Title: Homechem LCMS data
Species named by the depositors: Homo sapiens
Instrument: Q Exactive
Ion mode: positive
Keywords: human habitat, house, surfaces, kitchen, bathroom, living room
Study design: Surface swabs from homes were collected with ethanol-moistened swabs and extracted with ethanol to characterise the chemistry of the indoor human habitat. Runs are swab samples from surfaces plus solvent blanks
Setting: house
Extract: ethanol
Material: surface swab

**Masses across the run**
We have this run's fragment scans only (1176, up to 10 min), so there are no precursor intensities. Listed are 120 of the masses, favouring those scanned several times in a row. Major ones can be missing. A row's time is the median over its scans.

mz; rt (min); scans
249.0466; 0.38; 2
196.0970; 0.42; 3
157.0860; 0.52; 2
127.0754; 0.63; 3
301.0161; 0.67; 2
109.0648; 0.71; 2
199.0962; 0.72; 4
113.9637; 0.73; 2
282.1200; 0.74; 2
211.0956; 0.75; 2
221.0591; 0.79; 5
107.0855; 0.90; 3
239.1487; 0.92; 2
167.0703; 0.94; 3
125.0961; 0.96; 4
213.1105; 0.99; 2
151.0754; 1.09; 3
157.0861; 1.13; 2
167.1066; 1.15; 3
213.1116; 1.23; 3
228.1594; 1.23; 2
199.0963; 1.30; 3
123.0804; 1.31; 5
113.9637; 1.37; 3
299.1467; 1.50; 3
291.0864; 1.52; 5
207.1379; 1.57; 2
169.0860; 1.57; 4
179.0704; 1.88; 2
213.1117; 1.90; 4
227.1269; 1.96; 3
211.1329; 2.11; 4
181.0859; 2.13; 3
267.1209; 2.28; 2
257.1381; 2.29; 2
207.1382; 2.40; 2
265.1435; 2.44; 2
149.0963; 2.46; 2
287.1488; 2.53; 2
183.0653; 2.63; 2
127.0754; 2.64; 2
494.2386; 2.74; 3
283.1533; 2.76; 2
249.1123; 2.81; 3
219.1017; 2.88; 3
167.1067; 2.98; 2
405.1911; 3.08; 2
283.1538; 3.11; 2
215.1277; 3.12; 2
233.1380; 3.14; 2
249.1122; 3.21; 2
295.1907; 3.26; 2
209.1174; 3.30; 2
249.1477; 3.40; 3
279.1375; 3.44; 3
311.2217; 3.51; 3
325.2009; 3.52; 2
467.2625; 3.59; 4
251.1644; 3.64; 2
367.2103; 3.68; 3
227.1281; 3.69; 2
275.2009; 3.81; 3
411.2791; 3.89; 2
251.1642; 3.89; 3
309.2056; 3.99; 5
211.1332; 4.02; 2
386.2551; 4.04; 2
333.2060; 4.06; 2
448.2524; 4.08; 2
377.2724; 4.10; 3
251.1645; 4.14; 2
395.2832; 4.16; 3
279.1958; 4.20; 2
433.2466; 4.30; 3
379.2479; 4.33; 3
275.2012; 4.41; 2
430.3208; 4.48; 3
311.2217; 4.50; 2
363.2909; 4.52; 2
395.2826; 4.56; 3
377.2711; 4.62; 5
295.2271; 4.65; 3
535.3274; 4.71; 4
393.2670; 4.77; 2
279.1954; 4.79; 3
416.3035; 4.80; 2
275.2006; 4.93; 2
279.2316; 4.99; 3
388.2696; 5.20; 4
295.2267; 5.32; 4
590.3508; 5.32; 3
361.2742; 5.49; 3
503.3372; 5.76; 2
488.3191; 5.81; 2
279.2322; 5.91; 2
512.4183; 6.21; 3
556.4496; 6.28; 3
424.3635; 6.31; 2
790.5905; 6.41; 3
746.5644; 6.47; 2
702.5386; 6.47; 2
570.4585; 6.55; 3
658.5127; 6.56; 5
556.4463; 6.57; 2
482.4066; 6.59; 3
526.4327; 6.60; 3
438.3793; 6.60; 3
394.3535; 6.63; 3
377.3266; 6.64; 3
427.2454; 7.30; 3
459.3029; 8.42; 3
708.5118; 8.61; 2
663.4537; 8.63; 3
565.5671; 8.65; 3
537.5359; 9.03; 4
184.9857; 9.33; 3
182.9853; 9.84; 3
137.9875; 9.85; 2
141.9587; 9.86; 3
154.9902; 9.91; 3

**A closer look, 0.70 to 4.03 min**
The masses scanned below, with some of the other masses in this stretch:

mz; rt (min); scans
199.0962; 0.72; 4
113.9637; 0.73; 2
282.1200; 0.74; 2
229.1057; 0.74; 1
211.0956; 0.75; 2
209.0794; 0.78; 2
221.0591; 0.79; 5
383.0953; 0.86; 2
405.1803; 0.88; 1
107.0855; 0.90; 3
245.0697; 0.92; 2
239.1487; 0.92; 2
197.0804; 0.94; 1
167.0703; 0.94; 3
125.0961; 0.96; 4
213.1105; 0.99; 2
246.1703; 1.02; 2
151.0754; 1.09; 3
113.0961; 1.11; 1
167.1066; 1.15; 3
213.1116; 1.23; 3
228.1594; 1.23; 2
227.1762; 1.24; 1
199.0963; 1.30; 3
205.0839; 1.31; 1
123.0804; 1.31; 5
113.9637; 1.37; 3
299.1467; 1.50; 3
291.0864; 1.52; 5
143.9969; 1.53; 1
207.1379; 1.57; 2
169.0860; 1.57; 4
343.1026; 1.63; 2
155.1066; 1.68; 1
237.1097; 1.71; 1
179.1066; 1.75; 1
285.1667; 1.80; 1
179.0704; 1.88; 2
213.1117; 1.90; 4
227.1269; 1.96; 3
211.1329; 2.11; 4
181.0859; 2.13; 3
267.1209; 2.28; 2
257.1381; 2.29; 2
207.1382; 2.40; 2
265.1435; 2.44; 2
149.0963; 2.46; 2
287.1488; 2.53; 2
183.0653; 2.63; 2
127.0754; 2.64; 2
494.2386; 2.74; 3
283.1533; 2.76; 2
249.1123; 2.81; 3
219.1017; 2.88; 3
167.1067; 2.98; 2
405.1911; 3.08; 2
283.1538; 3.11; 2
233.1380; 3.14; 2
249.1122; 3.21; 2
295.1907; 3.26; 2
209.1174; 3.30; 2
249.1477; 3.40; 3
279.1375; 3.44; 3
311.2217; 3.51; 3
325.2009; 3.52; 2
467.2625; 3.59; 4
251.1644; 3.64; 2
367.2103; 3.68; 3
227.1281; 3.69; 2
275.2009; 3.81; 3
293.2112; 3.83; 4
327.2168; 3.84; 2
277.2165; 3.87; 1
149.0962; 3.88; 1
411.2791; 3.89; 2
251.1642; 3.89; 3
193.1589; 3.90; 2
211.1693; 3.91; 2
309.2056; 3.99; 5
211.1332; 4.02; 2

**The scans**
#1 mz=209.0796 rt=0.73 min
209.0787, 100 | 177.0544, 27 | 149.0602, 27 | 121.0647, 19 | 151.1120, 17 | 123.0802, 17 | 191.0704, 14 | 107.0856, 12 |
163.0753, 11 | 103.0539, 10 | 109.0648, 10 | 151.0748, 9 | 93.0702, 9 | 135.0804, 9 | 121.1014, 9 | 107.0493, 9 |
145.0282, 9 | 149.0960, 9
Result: Precursor loses CH4O to 177.0544. By mass alone: 149.0960 C10H13O+, 135.0804 C9H11O+, 121.1014 C9H13+, 121.0647 C8H9O+, 109.0648 C7H9O+, 107.0856 C8H11+, 107.0493 C7H7O+, 103.0539 C8H7+, 93.0702 C7H9+.

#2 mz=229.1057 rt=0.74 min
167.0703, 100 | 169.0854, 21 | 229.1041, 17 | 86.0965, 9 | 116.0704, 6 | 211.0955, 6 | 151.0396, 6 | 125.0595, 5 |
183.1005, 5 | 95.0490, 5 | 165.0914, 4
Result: Candidate ion formulas, none certain: C10H14N4NaO+ 0.12. Precursor loses C2H4O2 to 169.0854. By mass alone: 86.0965 C5H12N+.

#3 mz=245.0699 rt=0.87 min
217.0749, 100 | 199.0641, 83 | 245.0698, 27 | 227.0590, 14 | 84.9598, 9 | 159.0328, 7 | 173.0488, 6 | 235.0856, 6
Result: Likely metal adduct ion.

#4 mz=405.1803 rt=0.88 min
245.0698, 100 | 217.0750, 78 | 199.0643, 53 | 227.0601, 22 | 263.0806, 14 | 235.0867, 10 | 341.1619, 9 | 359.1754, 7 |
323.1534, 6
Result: Candidate ion formulas, none certain: C15H35O8P2+ 0.40; C16H29N4O6S+ 0.19; C20H31NaO5P+ 0.12.

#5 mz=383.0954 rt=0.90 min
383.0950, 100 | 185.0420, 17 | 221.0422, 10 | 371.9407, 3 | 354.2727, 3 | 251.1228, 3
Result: C15H20NaO10+; most likely C15H20O10 as [M+Na]+. No structure assigned.
Annotated peaks: 383.0950 precursor | 221.0422 C9H10NaO5+ | 185.0420 C6H10NaO5+
Candidates for C15H20O10 [M+Na]+, with the chance of each: Benzoic acid + 1O, 2MeO, O-Hex, COc1cc(C(=O)OC2OC(CO)C(O)C(O)C2O)cc(OC)c1O 14% | COc1cc(C(=O)OC2OC(CO)C(O)C(O)C2O)cc(O)c1OC 9% | Glucosyringic acid, COc1cc(C(=O)O)cc(OC)c1OC1OC(CO)C(O)C(O)C1O 8% | other 69%

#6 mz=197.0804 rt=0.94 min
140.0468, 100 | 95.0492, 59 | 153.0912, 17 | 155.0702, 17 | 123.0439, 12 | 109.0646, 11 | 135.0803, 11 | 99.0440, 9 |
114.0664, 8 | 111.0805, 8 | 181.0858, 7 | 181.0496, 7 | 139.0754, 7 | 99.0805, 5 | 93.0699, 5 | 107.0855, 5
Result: C10H13O4+; most likely C10H12O4 as [M+H]+. No structure assigned.
Annotated peaks: 181.0496 C9H9O4+ loss of CH4 | 155.0702 C8H11O3+ loss of C2H2O | 153.0912 C9H13O2+ loss of CO2 | 140.0468 C7H8O3+• | 139.0754 C8H11O2+ loss of C2H2O2 | 135.0803 C9H11O+ loss of CH2O3 | 123.0439 C7H7O2+ loss of C3H6O2 | 111.0805 C7H11O+ loss of C3H2O3 | 109.0646 C7H9O+ loss of C3H4O3 | 107.0855 C8H11+ loss of C2H2O4 | 99.0805 C6H11O+ loss of C4H2O3 | 99.0440 C5H7O2+ loss of C5H6O2 | 95.0492 C6H7O+ | 93.0699 C7H9+
Candidates for C10H12O4 [M+H]+, with the chance of each: 3',5'-Dimethoxy-4'-hydroxyacetophenone, COc1cc(C(C)=O)cc(OC)c1O 10% | other 90%

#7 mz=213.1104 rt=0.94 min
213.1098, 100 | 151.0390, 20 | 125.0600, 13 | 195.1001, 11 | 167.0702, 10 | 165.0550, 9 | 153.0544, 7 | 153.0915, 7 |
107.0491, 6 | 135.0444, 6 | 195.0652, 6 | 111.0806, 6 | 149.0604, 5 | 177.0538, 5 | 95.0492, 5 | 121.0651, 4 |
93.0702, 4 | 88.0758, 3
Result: Tentative composition C9H18NaO4+. This scan alone may not settle the call.

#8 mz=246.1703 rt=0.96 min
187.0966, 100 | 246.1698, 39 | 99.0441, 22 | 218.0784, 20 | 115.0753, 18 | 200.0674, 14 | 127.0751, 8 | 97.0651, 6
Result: C12H24NO4+; most likely C12H24NO4 as [M]+. No structure assigned. Class: Organonitrogen compounds.
Annotated peaks: 246.1698 precursor | 187.0966 C9H15O4+ loss of C3H9N | 127.0751 C7H11O2+ | 115.0753 C6H11O2+ | 99.0441 C5H7O2+ | 97.0651 C6H9O+

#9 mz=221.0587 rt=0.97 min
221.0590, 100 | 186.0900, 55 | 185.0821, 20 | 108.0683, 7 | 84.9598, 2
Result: C10H10ClN4+; most likely C10H9ClN4 as [M+H]+. No structure assigned. This scan alone may not settle the call.
Annotated peaks: 221.0590 precursor | 186.0900 C10H10N4+• | 185.0821 C10H9N4+ loss of HCl | 108.0683 C6H8N2+•
Candidates for C10H9ClN4 [M+H]+, with the chance of each: 4-N-(6-chloropyridazin-3-yl)benzene-1,4-diamine, Nc1ccc(Nc2ccc(Cl)nn2)cc1 26% | 4-N-(5-chloropyrimidin-2-yl)benzene-1,4-diamine, Nc1ccc(Nc2ncc(Cl)cn2)cc1 4% | Nc1ccc(Nc2nccc(Cl)n2)cc1 (in silico) 3% | other 67%

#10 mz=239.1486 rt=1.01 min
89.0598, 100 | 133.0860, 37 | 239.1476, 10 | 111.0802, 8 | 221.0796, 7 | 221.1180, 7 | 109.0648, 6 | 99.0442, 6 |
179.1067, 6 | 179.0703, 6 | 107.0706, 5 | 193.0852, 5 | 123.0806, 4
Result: Likely pentaethylene glycol, OCCOCCOCCOCCOCCO (C10H22O6, [M+H]+).
Annotated peaks: 239.1476 precursor | 133.0860 C6H13O3+ (piece *CCOCCOCCO) | 111.0802 C7H11O+ | 109.0648 C7H9O+ | 107.0706 C4H11O3+ (piece *OCCOCCO) | 99.0442 C5H7O2+ | 89.0598 C4H9O2+ (piece *CCOCCO)
Candidates for C10H22O6 [M+H]+, with the chance of each: pentaethylene glycol, OCCOCCOCCOCCOCCO 88% | other 12%

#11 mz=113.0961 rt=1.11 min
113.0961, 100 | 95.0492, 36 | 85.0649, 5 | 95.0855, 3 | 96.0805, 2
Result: C7H13O+; most likely C7H12O as [M+H]+. No structure assigned.

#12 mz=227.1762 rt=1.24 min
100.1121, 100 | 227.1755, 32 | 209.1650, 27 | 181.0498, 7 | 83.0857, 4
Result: [M+H]+ of C12H22N2O2; best candidate, uncertain: 1,8-diazacyclotetradecane-2,7-dione, O=C1CCCCC(=O)NCCCCCCN1.
Annotated peaks: 227.1755 precursor | 209.1650 C12H21N2O+ loss of H2O | 100.1121 C6H14N+ | 83.0857 C6H11+
Candidates for C12H22N2O2 [M+H]+, with the chance of each: 1,8-diazacyclotetradecane-2,7-dione, O=C1CCCCC(=O)NCCCCCCN1 64% | other 36%

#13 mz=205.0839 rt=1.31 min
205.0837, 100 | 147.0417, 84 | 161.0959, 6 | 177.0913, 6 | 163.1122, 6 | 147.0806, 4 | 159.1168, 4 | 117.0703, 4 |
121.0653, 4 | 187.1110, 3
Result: Tentative composition C10H14NaO3+.
Annotated peaks: 205.0837 precursor | 147.0806 C10H11O+ | 147.0417 C7H8NaO2+ loss of C3H6O | 121.0653 C8H9O+ loss of C2H5NaO2 | 117.0703 C9H9+
Candidates for C10H14O3 [M+Na]+, with the chance of each: 2,2,6-trimethyl-7,7a-dihydro-3aH-1,3-benzodioxol-4-one, CC1=CC(=O)C2OC(C)(C)OC2C1 9% | 2,2-dimethyl-4,4a,8,8a-tetrahydro-1,3-benzodioxin-5-one, CC1(C)OCC2C(=O)C=CCC2O1 7% | 5-[(4S)-2,2-dimethyl-1,3-dioxolan-4-yl]penta-2,4-dienal, CC1(C)OCC(C=CC=CC=O)O1 6% | 2,2,3a-trimethyl-4,7a-dihydro-1,3-benzodioxol-5-one, CC1(C)OC2C=CC(=O)CC2(C)O1 4% | 2,2,7a-trimethyl-3a,4-dihydro-1,3-benzodioxol-5-one, CC1(C)OC2CC(=O)C=CC2(C)O1 3% | other 71%

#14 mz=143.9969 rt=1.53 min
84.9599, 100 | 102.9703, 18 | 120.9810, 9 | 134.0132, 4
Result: Likely calcium adduct ion: CaC4H5N2Na+.

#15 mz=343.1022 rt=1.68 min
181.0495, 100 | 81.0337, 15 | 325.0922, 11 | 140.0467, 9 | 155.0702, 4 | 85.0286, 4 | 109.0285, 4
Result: [M+H-H2O]+ of C15H20O10; a weak lead is COc1cc(C(=O)OCC2OC(O)C(O)C(O)C2O)cc(OC)c1O or something close to it.
Annotated peaks: 325.0922 C15H17O8+ loss of H2O | 181.0495 C9H9O4+ | 155.0702 C8H11O3+ | 109.0285 C6H5O2+ | 85.0286 C4H5O2+ | 81.0337 C5H5O+

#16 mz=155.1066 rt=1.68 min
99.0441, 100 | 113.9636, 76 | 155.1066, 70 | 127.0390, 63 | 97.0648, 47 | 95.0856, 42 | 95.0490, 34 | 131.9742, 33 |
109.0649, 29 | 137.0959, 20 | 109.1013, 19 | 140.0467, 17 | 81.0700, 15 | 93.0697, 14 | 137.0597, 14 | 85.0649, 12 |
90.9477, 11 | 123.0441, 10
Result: C9H15O2+; most likely C9H14O2 as [M+H]+. No structure assigned.
Annotated peaks: 155.1066 precursor | 137.0959 C9H13O+ loss of H2O | 109.1013 C8H13+ loss of CH2O2 | 109.0649 C7H9O+ loss of C2H6O | 99.0441 C5H7O2+ loss of C4H8 | 97.0648 C6H9O+ loss of C3H6O | 95.0856 C7H11+ loss of C2H4O2 | 95.0490 C6H7O+ loss of C3H8O | 93.0697 C7H9+ loss of C2H6O2 | 85.0649 C5H9O+ loss of C4H6O | 81.0700 C6H9+ loss of C3H6O2

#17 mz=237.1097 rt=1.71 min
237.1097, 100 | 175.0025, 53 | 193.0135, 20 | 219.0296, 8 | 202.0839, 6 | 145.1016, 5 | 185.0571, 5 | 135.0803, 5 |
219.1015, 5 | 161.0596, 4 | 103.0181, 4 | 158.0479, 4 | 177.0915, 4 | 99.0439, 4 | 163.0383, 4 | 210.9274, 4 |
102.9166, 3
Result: Composition C11H18NaO4+; not identified further. Another ion of the same compound would help confirm this.

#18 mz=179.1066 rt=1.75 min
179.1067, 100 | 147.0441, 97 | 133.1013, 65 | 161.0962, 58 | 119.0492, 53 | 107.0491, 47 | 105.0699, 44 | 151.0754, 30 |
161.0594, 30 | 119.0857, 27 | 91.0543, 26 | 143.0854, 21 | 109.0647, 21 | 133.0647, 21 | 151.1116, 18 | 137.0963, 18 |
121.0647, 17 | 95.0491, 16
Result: C11H15O2+; most likely C11H14O2 as [M+H]+. No structure assigned.
Annotated peaks: 179.1067 precursor | 161.0962 C11H13O+ loss of H2O | 151.1116 C10H15O+ loss of CO | 151.0754 C9H11O2+ loss of C2H4 | 143.0854 C11H11+ loss of 2 H2O | 137.0963 C9H13O+ loss of C2H2O | 133.1013 C10H13+ loss of CH2O2 | 133.0647 C9H9O+ loss of C2H6O | 121.0647 C8H9O+ loss of C3H6O | 119.0857 C9H11+ loss of C2H4O2 | 119.0492 C8H7O+ loss of C3H8O | 109.0647 C7H9O+ loss of C4H6O | 107.0491 C7H7O+ loss of C4H8O | 105.0699 C8H9+ loss of C3H6O2 | 95.0491 C6H7O+ loss of C5H8O | 91.0543 C7H7+ loss of C4H8O2

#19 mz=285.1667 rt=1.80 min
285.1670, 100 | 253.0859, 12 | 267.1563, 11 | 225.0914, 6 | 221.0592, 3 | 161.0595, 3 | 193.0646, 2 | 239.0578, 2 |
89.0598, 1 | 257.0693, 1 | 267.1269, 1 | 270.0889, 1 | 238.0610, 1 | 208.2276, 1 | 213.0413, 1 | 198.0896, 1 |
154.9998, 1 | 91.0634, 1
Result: Precursor loses H2O to 267.1563. By mass alone: 89.0598 C4H9O2+.

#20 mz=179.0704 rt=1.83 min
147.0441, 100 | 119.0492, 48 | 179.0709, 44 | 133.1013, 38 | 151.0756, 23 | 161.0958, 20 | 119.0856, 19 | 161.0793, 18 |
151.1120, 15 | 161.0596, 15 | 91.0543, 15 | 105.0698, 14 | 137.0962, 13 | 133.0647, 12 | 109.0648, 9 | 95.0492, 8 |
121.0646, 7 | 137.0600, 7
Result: [M+H]+ of C10H10O3; a weak lead is Methyl 4-hydroxycinnamate, COC(=O)C=Cc1ccc(O)cc1 or something close to it.
Annotated peaks: 179.0709 precursor | 161.0596 C10H9O2+ loss of H2O | 151.0756 C9H11O2+ loss of CO | 147.0441 C9H7O2+ loss of CH4O | 137.0600 C8H9O2+ loss of C2H2O | 133.0647 C9H9O+ loss of CH2O2 | 121.0646 C8H9O+ loss of C2H2O2 | 119.0492 C8H7O+ loss of C2H4O2 | 109.0648 C7H9O+ loss of C3H2O2 | 105.0698 C8H9+ loss of C2H2O3 | 95.0492 C6H7O+ loss of C4H4O2 | 91.0543 C7H7+ loss of C3H4O3
Candidates for C10H10O3 [M+H]+, with the chance of each: Methyl 4-hydroxycinnamate, COC(=O)C=Cc1ccc(O)cc1 34% | Coniferyl aldehyde, COc1cc(C=CC=O)ccc1O 7% | other 59%

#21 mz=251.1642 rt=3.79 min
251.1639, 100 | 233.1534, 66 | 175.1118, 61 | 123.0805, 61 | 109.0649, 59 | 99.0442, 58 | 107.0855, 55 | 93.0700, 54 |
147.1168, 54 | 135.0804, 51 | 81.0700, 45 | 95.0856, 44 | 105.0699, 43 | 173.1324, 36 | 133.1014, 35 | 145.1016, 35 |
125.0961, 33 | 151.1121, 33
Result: Composition C15H23O3+; not identified further.
Annotated peaks: 251.1639 precursor | 233.1534 C15H21O2+ loss of H2O | 175.1118 C12H15O+ loss of C3H8O2 | 173.1324 C13H17+ loss of C2H6O3 | 151.1121 C10H15O+ | 147.1168 C11H15+ | 145.1016 C11H13+ | 135.0804 C9H11O+ | 133.1014 C10H13+ | 125.0961 C8H13O+ | 109.0649 C7H9O+ | 107.0855 C8H11+ | 105.0699 C8H9+ | 99.0442 C5H7O2+ | 95.0856 C7H11+ | 93.0700 C7H9+ | 81.0700 C6H9+

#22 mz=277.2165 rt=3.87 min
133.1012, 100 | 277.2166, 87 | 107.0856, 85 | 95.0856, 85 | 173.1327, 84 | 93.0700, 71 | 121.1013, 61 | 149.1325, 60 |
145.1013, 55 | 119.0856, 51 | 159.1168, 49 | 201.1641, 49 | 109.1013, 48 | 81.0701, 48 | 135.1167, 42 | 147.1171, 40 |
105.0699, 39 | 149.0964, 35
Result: Composition C18H29O2+; not identified further.
Annotated peaks: 277.2166 precursor | 201.1641 C15H21+ loss of C3H8O2 | 173.1327 C13H17+ | 159.1168 C12H15+ | 149.1325 C11H17+ | 149.0964 C10H13O+ | 147.1171 C11H15+ | 145.1013 C11H13+ | 135.1167 C10H15+ | 133.1012 C10H13+ | 121.1013 C9H13+ | 119.0856 C9H11+ | 109.1013 C8H13+ | 107.0856 C8H11+ | 105.0699 C8H9+ | 95.0856 C7H11+ | 93.0700 C7H9+ | 81.0701 C6H9+

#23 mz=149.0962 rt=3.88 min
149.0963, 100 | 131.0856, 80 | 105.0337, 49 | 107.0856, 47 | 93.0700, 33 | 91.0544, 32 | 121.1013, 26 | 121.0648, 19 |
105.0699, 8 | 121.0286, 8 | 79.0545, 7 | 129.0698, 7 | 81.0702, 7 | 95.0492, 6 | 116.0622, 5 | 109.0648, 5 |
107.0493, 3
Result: Composition C10H13O+; not identified further.
Annotated peaks: 149.0963 precursor | 131.0856 C10H11+ loss of H2O | 121.1013 C9H13+ loss of CO | 121.0648 C8H9O+ loss of C2H4 | 109.0648 C7H9O+ loss of C3H4 | 107.0856 C8H11+ loss of C2H2O | 107.0493 C7H7O+ loss of C3H6 | 105.0699 C8H9+ loss of C2H4O | 105.0337 C7H5O+ loss of C3H8 | 95.0492 C6H7O+ loss of C4H6 | 93.0700 C7H9+ loss of C3H4O | 91.0544 C7H7+ loss of C3H6O | 81.0702 C6H9+ loss of C4H4O | 79.0545 C6H7+ loss of C4H6O

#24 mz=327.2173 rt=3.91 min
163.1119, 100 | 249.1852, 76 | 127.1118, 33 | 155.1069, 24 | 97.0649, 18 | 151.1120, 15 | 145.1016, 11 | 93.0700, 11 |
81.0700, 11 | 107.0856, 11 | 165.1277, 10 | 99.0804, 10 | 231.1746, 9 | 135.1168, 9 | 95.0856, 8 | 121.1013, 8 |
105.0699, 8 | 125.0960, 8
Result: Composition C18H31O5+; not identified further.
Annotated peaks: 249.1852 C16H25O2+ loss of C2H6O3 | 231.1746 C16H23O+ | 165.1277 C11H17O+ | 163.1119 C11H15O+ | 155.1069 C9H15O2+ | 151.1120 C10H15O+ | 145.1016 C11H13+ | 135.1168 C10H15+ | 127.1118 C8H15O+ | 125.0960 C8H13O+ | 121.1013 C9H13+ | 107.0856 C8H11+ | 105.0699 C8H9+ | 99.0804 C6H11O+ | 97.0649 C6H9O+ | 95.0856 C7H11+ | 93.0700 C7H9+ | 81.0700 C6H9+

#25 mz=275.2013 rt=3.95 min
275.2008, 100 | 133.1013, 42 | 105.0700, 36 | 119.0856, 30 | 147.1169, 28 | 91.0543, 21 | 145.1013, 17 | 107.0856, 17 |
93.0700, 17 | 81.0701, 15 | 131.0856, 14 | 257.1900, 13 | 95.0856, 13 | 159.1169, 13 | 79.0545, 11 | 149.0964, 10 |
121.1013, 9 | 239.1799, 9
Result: Composition C18H27O2+; not identified further.
Annotated peaks: 275.2008 precursor | 257.1900 C18H25O+ loss of H2O | 239.1799 C18H23+ loss of 2 H2O | 159.1169 C12H15+ | 149.0964 C10H13O+ | 147.1169 C11H15+ | 145.1013 C11H13+ | 133.1013 C10H13+ | 131.0856 C10H11+ | 121.1013 C9H13+ | 119.0856 C9H11+ | 107.0856 C8H11+ | 105.0700 C8H9+ | 95.0856 C7H11+ | 93.0700 C7H9+ | 91.0543 C7H7+ | 81.0701 C6H9+ | 79.0545 C6H7+

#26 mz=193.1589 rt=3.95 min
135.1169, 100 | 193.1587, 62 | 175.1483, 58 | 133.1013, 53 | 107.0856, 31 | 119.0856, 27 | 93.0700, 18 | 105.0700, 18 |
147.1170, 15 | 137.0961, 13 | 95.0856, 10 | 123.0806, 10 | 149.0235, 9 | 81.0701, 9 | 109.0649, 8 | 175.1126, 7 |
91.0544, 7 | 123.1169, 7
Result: C13H21O+; most likely C13H20O as [M+H]+. No structure assigned.
Annotated peaks: 193.1587 precursor | 175.1483 C13H19+ loss of H2O | 147.1170 C11H15+ loss of C2H6O | 137.0961 C9H13O+ loss of C4H8 | 135.1169 C10H15+ loss of C3H6O | 133.1013 C10H13+ loss of C3H8O | 123.1169 C9H15+ loss of C4H6O | 119.0856 C9H11+ loss of C4H10O | 109.0649 C7H9O+ loss of C6H12 | 107.0856 C8H11+ loss of C5H10O | 105.0700 C8H9+ loss of C5H12O | 95.0856 C7H11+ loss of C6H10O | 93.0700 C7H9+ | 91.0544 C7H7+ | 81.0701 C6H9+
Candidates for C13H20O [M+H]+, with the chance of each: Ionone, CC(=O)C=CC1C(C)=CCCC1(C)C 10% | 1-(3-methyl-6-prop-1-en-2-ylcyclohex-2-en-1-yl)propan-2-one, C=C(C)C1CCC(C)=CC1CC(C)=O 5% | pseudoionone, CC(=O)C=CC=C(C)CCC=C(C)C 4% | other 81%

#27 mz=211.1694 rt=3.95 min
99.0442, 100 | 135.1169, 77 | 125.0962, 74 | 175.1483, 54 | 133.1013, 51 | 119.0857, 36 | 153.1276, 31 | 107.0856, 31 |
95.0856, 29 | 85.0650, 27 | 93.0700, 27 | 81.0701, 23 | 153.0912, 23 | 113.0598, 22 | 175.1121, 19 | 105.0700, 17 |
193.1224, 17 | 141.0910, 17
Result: C13H23O2+; most likely C13H22O2 as [M+H]+. No structure assigned.
Annotated peaks: 175.1483 C13H19+ loss of 2 H2O | 153.1276 C10H17O+ loss of C3H6O | 153.0912 C9H13O2+ loss of C4H10 | 141.0910 C8H13O2+ loss of C5H10 | 135.1169 C10H15+ loss of C3H8O2 | 133.1013 C10H13+ | 125.0962 C8H13O+ loss of C5H10O | 113.0598 C6H9O2+ loss of C7H14 | 107.0856 C8H11+ | 105.0700 C8H9+ | 99.0442 C5H7O2+ | 95.0856 C7H11+ | 93.0700 C7H9+ | 85.0650 C5H9O+ | 81.0701 C6H9+

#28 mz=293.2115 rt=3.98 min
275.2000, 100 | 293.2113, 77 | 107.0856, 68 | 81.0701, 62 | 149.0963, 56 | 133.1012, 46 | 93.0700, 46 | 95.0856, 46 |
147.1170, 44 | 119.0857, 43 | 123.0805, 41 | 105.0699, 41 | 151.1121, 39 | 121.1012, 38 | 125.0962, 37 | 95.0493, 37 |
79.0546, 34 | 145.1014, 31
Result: Composition C18H29O3+; not identified further.
Annotated peaks: 293.2113 precursor | 275.2000 C18H27O2+ loss of H2O | 151.1121 C10H15O+ | 149.0963 C10H13O+ | 147.1170 C11H15+ | 145.1014 C11H13+ | 133.1012 C10H13+ | 125.0962 C8H13O+ | 121.1012 C9H13+ | 119.0857 C9H11+ | 107.0856 C8H11+ | 105.0699 C8H9+ | 95.0856 C7H11+ | 95.0493 C6H7O+ | 93.0700 C7H9+ | 81.0701 C6H9+ | 79.0546 C6H7+

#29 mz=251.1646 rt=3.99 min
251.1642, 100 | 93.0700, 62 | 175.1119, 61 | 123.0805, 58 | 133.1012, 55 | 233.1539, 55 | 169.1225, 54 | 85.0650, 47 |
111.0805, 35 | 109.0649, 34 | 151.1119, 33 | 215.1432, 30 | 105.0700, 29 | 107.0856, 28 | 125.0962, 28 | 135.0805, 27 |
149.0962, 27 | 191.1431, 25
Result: Composition C15H23O3+; not identified further.
Annotated peaks: 251.1642 precursor | 233.1539 C15H21O2+ loss of H2O | 215.1432 C15H19O+ loss of 2 H2O | 191.1431 C13H19O+ loss of C2H4O2 | 175.1119 C12H15O+ loss of C3H8O2 | 169.1225 C10H17O2+ loss of C5H6O | 151.1119 C10H15O+ | 149.0962 C10H13O+ | 135.0805 C9H11O+ | 133.1012 C10H13+ | 125.0962 C8H13O+ | 111.0805 C7H11O+ | 109.0649 C7H9O+ | 107.0856 C8H11+ | 105.0700 C8H9+ | 93.0700 C7H9+ | 85.0650 C5H9O+

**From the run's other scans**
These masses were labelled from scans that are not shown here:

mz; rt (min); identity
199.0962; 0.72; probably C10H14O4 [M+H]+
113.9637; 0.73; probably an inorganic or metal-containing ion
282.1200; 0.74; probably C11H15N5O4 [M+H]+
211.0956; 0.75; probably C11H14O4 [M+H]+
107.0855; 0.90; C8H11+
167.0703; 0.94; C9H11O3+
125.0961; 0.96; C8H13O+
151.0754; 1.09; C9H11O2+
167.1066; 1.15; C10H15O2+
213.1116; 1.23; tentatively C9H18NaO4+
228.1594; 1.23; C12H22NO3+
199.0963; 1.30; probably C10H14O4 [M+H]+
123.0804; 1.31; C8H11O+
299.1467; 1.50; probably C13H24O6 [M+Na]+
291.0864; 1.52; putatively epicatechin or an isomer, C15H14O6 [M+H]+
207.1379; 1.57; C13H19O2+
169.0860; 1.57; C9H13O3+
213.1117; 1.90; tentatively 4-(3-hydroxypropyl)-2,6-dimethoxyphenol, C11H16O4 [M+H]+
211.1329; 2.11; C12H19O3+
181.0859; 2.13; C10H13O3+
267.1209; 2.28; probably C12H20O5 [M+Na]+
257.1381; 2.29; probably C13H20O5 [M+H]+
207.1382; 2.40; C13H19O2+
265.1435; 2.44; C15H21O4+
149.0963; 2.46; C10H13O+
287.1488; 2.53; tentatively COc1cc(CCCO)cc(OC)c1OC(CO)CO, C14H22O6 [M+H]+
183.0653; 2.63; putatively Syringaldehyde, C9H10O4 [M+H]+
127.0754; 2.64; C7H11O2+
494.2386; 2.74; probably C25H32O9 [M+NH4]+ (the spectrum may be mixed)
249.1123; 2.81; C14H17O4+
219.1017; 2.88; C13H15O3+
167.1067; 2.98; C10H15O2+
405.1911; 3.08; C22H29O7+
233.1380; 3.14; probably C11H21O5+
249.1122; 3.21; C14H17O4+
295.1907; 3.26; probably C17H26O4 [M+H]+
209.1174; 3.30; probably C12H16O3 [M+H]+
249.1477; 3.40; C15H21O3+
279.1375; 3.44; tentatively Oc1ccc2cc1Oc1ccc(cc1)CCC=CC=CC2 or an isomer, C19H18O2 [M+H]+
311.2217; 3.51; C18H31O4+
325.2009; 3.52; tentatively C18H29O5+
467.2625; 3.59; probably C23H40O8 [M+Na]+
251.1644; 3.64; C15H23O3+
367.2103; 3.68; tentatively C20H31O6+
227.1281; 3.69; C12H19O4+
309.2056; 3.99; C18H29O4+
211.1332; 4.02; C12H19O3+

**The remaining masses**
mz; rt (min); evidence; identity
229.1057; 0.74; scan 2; no label
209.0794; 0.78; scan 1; no label
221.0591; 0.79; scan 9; probably C10H9ClN4 [M+H]+
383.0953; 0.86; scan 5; probably C15H20O10 [M+Na]+
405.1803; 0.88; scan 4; no label
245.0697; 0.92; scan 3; probably a metal adduct ion
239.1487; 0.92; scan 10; likely pentaethylene glycol, C10H22O6 [M+H]+, usually a lab contaminant
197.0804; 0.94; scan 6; probably C10H12O4 [M+H]+
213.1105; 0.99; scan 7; tentatively C9H18NaO4+
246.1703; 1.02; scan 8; probably C12H24NO4 [M]+
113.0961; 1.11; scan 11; probably C7H12O [M+H]+
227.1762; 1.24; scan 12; tentatively 1,8-diazacyclotetradecane-2,7-dione, C12H22N2O2 [M+H]+, usually a lab contaminant
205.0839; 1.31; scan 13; tentatively C10H14NaO3+
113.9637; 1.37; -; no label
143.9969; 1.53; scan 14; probably a calcium adduct ion
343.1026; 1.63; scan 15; tentatively COc1cc(C(=O)OCC2OC(O)C(O)C(O)C2O)cc(OC)c1O or an isomer, C15H20O10 [M+H-H2O]+
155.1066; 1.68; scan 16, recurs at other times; probably C9H14O2 [M+H]+ (perhaps background, or a peak's tail)
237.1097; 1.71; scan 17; probably C11H18NaO4+
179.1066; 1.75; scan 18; probably C11H14O2 [M+H]+
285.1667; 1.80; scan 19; no label
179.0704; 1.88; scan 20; tentatively Methyl 4-hydroxycinnamate or an isomer, C10H10O3 [M+H]+
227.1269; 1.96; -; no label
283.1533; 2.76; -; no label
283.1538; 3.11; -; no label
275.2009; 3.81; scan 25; C18H27O2+
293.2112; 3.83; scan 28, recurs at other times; C18H29O3+ (perhaps background, or a peak's tail)
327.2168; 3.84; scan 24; C18H31O5+
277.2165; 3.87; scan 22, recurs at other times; C18H29O2+ (perhaps background, or a peak's tail)
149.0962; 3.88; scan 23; C10H13O+
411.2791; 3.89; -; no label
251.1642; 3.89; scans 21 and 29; C15H23O3+
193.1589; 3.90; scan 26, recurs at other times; probably C13H20O [M+H]+ (perhaps background, or a peak's tail)
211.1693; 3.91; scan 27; probably C13H22O2 [M+H]+